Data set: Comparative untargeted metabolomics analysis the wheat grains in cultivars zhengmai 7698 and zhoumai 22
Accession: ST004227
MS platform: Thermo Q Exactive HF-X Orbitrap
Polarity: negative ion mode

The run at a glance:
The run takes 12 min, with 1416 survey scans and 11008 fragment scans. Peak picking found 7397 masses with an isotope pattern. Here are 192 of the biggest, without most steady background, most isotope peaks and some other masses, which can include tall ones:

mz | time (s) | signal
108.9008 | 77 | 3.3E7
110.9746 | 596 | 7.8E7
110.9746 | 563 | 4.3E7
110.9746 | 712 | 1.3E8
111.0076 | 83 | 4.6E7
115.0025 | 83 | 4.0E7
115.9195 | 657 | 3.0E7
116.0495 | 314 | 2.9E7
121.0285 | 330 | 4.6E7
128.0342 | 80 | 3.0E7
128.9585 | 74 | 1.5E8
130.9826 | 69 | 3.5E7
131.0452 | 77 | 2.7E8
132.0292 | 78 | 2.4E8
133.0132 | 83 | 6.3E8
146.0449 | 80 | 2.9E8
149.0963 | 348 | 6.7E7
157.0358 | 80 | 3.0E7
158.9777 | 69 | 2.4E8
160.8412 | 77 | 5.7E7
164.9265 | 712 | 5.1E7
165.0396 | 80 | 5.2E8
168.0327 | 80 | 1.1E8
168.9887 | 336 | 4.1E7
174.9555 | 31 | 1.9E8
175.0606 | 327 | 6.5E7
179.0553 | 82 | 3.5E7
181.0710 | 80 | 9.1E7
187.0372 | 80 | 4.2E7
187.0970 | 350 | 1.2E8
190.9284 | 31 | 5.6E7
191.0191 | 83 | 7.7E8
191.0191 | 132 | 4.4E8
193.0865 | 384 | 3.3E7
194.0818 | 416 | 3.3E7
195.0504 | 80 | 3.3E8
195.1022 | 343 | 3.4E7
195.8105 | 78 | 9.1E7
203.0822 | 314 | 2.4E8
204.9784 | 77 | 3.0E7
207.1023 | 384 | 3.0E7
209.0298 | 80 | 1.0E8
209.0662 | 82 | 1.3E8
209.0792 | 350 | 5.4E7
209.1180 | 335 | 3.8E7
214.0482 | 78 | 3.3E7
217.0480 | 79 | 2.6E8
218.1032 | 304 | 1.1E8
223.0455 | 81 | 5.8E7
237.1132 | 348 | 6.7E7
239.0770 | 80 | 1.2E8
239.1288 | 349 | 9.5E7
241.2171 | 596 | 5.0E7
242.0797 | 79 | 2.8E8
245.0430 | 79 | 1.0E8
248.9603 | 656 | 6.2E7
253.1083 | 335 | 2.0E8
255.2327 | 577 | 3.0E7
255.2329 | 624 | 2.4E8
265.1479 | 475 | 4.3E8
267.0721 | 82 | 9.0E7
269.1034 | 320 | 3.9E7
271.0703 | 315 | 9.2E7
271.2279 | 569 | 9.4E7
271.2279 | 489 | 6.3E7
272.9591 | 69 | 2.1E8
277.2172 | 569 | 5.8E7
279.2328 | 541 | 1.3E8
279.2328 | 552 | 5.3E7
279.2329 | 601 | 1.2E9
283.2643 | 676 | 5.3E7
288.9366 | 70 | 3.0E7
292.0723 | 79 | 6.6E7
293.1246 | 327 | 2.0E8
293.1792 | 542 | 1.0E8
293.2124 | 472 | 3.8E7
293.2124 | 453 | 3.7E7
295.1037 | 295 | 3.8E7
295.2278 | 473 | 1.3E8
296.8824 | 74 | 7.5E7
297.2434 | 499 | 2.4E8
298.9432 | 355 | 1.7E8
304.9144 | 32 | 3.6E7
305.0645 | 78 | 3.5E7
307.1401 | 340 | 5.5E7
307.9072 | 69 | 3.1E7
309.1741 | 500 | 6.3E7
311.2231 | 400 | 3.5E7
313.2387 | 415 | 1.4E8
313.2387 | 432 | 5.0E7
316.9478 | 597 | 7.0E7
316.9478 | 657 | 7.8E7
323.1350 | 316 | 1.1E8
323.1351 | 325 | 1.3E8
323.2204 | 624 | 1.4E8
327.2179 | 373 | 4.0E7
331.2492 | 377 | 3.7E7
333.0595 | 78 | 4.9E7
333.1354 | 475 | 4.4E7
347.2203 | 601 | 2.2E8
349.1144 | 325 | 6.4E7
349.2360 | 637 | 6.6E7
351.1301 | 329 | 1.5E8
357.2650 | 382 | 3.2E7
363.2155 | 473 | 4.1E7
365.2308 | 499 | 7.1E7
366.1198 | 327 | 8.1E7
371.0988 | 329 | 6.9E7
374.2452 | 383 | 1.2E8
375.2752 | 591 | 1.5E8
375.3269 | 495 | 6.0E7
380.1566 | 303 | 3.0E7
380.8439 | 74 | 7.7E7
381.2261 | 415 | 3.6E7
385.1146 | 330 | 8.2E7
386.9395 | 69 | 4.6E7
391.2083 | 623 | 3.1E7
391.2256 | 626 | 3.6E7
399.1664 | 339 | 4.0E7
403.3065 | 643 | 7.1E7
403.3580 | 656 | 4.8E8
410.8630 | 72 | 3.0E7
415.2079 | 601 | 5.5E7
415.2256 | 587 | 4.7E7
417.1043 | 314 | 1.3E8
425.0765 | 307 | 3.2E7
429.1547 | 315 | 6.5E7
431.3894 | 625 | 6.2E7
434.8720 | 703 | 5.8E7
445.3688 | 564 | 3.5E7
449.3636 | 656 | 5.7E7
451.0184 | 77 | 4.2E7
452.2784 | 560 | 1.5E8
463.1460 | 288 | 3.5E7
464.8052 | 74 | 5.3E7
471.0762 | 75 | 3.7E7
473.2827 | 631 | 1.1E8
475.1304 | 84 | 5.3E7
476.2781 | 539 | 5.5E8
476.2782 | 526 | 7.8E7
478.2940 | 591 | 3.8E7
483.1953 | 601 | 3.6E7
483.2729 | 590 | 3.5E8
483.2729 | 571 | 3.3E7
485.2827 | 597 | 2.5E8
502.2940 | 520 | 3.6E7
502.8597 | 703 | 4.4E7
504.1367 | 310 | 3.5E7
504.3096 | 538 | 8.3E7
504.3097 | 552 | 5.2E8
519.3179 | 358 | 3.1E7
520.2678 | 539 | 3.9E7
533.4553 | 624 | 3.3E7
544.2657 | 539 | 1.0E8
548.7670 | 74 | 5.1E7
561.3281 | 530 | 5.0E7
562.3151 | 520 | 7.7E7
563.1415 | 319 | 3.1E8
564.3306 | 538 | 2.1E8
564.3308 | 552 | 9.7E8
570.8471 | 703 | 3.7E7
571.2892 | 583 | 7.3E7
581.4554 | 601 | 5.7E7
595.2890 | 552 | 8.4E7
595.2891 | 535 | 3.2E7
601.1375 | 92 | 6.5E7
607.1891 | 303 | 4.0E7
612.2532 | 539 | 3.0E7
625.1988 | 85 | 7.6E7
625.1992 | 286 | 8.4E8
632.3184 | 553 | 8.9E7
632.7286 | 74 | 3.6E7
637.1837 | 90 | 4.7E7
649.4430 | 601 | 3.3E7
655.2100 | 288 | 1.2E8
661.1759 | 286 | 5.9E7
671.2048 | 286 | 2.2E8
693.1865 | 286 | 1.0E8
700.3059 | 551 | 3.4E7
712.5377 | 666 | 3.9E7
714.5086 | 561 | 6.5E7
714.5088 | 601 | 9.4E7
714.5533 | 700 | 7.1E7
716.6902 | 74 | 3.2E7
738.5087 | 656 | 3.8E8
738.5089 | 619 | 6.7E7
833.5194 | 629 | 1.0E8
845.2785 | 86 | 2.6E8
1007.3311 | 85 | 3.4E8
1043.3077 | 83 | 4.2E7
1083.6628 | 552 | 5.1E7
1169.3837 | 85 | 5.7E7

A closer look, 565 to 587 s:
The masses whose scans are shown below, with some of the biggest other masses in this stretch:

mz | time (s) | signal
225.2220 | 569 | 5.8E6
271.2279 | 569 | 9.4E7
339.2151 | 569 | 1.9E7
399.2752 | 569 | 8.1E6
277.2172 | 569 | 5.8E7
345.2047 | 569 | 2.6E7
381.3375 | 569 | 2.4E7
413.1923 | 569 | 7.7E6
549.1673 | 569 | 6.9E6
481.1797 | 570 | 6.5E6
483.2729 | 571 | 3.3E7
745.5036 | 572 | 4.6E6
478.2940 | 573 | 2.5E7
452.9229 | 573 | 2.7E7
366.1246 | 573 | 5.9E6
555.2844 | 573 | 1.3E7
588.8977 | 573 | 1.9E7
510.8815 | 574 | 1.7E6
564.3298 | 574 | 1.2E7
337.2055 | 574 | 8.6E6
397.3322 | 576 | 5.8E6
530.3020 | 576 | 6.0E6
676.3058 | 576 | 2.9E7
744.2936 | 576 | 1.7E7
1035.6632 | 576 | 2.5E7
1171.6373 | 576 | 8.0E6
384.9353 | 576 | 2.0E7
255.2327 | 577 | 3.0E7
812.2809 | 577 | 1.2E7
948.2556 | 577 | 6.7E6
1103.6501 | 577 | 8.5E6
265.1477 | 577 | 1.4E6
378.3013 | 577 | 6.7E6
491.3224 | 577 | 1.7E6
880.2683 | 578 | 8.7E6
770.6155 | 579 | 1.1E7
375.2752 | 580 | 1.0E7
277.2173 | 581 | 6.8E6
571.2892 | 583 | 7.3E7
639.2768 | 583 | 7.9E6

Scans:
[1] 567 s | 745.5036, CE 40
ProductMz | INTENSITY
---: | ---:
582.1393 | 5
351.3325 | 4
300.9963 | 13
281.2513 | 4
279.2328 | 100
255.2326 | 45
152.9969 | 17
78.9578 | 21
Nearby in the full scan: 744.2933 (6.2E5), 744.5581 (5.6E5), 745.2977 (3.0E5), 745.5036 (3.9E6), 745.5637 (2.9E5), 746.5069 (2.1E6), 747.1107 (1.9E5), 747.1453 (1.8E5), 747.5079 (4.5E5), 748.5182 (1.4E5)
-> The ion is C40H74O10P-.

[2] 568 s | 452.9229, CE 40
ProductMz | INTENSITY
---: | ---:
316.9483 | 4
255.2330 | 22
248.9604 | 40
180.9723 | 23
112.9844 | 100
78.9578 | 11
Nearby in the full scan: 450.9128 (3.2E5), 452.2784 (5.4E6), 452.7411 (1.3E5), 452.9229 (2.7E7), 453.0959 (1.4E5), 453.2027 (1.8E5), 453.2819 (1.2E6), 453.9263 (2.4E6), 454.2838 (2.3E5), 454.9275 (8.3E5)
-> Likely inorganic or metal-containing ion.

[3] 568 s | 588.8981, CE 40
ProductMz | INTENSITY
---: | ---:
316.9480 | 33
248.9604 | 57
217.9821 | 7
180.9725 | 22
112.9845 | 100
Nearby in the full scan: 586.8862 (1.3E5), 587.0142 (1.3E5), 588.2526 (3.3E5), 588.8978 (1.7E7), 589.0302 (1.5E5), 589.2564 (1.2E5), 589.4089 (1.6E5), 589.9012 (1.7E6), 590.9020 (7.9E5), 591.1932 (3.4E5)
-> Likely inorganic or metal-containing ion.

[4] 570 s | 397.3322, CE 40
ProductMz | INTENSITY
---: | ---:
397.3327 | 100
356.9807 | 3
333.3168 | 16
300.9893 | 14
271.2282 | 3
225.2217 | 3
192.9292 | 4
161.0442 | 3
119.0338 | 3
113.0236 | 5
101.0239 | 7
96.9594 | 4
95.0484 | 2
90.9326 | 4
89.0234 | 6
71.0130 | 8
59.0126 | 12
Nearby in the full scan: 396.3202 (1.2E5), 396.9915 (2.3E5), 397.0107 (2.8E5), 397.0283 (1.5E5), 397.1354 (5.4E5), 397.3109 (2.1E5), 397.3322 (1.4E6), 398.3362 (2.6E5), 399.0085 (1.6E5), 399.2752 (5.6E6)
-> No annotation. The spectrum may be mixed.

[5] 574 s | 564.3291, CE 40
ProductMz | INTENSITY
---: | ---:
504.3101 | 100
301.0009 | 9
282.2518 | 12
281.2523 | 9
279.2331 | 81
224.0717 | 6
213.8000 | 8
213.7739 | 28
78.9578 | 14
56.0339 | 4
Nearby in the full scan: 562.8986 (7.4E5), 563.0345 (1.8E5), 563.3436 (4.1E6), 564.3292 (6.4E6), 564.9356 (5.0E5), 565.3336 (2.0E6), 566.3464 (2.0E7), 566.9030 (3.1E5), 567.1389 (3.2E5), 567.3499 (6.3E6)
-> The ion is C27H51NO9P-. This scan alone may not settle the call.

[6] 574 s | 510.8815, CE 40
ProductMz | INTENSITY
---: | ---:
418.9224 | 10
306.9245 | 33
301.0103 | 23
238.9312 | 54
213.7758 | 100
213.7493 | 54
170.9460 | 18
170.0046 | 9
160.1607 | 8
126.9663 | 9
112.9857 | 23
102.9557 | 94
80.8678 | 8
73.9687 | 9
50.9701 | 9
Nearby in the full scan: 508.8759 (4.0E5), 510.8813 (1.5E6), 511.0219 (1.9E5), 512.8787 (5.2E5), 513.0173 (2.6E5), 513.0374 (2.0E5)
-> Likely inorganic or metal-containing ion.

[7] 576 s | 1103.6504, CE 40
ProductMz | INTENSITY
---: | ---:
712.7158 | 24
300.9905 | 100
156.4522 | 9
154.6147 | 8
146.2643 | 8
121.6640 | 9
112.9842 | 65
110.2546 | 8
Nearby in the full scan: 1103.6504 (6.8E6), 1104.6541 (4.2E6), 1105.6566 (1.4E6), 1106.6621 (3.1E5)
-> Ion formula probably C60H95O18-. This scan alone may not settle the call.

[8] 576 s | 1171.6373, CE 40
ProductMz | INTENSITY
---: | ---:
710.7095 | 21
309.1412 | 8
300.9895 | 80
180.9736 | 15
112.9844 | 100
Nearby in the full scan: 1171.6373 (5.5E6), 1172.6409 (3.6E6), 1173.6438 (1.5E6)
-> Ion formula probably C61H96NaO20-. Another ion of the same compound would help confirm this.
Peak assignments:
- 112.9844 C2H2NaO4-

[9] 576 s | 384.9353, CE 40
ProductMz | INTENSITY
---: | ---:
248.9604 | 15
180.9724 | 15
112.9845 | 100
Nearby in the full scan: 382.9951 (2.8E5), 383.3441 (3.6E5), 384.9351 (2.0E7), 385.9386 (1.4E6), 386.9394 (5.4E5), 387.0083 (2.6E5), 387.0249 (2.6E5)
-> Reads as salt cluster ion (C6O6F9Na2-).

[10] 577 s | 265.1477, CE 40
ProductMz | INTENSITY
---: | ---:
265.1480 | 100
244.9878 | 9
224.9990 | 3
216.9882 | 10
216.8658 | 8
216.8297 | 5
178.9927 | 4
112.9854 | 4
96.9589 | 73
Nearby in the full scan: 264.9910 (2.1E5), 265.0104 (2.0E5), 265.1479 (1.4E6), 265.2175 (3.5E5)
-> Candidate ion formulas, none certain: C12H25O4S-, score 0.12.

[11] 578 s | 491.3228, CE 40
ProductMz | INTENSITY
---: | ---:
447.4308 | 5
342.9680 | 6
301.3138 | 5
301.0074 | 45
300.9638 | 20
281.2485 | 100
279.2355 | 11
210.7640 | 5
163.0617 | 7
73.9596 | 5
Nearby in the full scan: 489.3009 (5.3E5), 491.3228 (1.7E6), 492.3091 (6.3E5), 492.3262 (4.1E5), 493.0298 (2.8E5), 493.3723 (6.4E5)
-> The ion is C25H47O9-.

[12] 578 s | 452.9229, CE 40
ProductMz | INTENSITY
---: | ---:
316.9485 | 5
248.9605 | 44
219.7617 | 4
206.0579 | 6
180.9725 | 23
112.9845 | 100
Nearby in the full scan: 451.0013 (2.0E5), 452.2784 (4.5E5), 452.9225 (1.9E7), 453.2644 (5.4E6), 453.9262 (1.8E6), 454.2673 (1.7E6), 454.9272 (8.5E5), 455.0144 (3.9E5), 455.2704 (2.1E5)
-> Likely inorganic or metal-containing ion.

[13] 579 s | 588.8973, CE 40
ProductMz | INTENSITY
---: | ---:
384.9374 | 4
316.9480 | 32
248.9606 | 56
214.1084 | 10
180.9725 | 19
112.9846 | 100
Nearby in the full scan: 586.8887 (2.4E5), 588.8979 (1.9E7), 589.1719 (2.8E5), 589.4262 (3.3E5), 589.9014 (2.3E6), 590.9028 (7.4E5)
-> Likely inorganic or metal-containing ion.

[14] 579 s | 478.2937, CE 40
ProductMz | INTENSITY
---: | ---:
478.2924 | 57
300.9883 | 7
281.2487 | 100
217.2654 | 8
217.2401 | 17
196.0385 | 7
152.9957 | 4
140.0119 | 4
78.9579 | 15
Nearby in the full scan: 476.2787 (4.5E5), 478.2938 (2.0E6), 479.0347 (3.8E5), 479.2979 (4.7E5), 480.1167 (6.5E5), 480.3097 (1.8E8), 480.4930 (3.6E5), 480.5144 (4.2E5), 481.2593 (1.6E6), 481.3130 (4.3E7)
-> The ion is C23H45NO7P-. This scan alone may not settle the call.

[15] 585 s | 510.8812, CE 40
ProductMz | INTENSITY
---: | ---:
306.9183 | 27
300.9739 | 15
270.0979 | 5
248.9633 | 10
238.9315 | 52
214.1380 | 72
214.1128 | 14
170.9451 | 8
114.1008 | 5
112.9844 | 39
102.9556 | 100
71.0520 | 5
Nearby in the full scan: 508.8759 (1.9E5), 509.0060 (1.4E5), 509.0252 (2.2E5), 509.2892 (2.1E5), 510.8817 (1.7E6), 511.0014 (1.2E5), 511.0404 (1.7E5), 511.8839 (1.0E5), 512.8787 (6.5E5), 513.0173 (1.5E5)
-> Likely inorganic or metal-containing ion.

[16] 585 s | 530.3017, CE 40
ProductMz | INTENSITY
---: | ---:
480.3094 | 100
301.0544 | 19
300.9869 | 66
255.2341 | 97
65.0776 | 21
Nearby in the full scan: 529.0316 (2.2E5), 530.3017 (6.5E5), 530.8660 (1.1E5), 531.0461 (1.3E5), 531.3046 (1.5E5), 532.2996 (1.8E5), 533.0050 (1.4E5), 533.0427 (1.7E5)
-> The ion is C24H50ClNO7P-. This scan alone may not settle the call.

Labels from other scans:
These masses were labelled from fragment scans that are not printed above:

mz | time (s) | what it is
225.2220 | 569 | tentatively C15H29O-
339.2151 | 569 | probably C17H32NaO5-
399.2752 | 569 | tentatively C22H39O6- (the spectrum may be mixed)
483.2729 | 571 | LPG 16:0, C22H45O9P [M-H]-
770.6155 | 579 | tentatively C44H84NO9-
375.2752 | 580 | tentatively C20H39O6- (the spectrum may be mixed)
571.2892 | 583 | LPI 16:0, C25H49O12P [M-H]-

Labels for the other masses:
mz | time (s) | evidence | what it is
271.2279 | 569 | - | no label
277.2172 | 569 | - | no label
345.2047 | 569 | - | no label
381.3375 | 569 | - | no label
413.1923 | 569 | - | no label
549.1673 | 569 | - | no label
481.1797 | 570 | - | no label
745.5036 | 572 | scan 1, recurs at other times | probably C40H74O10P- (perhaps background, or a peak's tail)
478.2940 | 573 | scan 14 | probably C23H45NO7P-
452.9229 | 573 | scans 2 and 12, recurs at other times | probably an inorganic or metal-containing ion (perhaps background, or a peak's tail)
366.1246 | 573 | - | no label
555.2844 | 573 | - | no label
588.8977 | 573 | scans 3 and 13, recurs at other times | probably an inorganic or metal-containing ion (perhaps background, or a peak's tail)
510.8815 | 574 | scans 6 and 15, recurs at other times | probably an inorganic or metal-containing ion (perhaps background, or a peak's tail)
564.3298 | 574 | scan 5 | probably C27H51NO9P-
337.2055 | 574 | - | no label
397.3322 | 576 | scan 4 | no label
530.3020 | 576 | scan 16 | probably C24H50ClNO7P-
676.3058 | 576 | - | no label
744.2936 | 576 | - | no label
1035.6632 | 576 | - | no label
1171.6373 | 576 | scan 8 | tentatively C61H96NaO20-
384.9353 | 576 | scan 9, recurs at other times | probably a salt cluster ion (perhaps background, or a peak's tail)
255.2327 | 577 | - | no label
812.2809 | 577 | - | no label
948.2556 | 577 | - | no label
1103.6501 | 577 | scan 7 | tentatively C60H95O18-
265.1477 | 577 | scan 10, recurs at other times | no label (perhaps background, or a peak's tail)
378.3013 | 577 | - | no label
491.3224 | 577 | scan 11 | probably C25H47O9-
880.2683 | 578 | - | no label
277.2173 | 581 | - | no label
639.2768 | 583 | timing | probably [M-H+HCOONa]- of the molecule that gives 571.2892 (LPI 16:0)

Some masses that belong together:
- At 583 s, 2 masses probably come from one molecule, LPI 16:0 (C25H49O12P): 571.2892 [M-H]- and 639.2768 [M-H+HCOONa]-.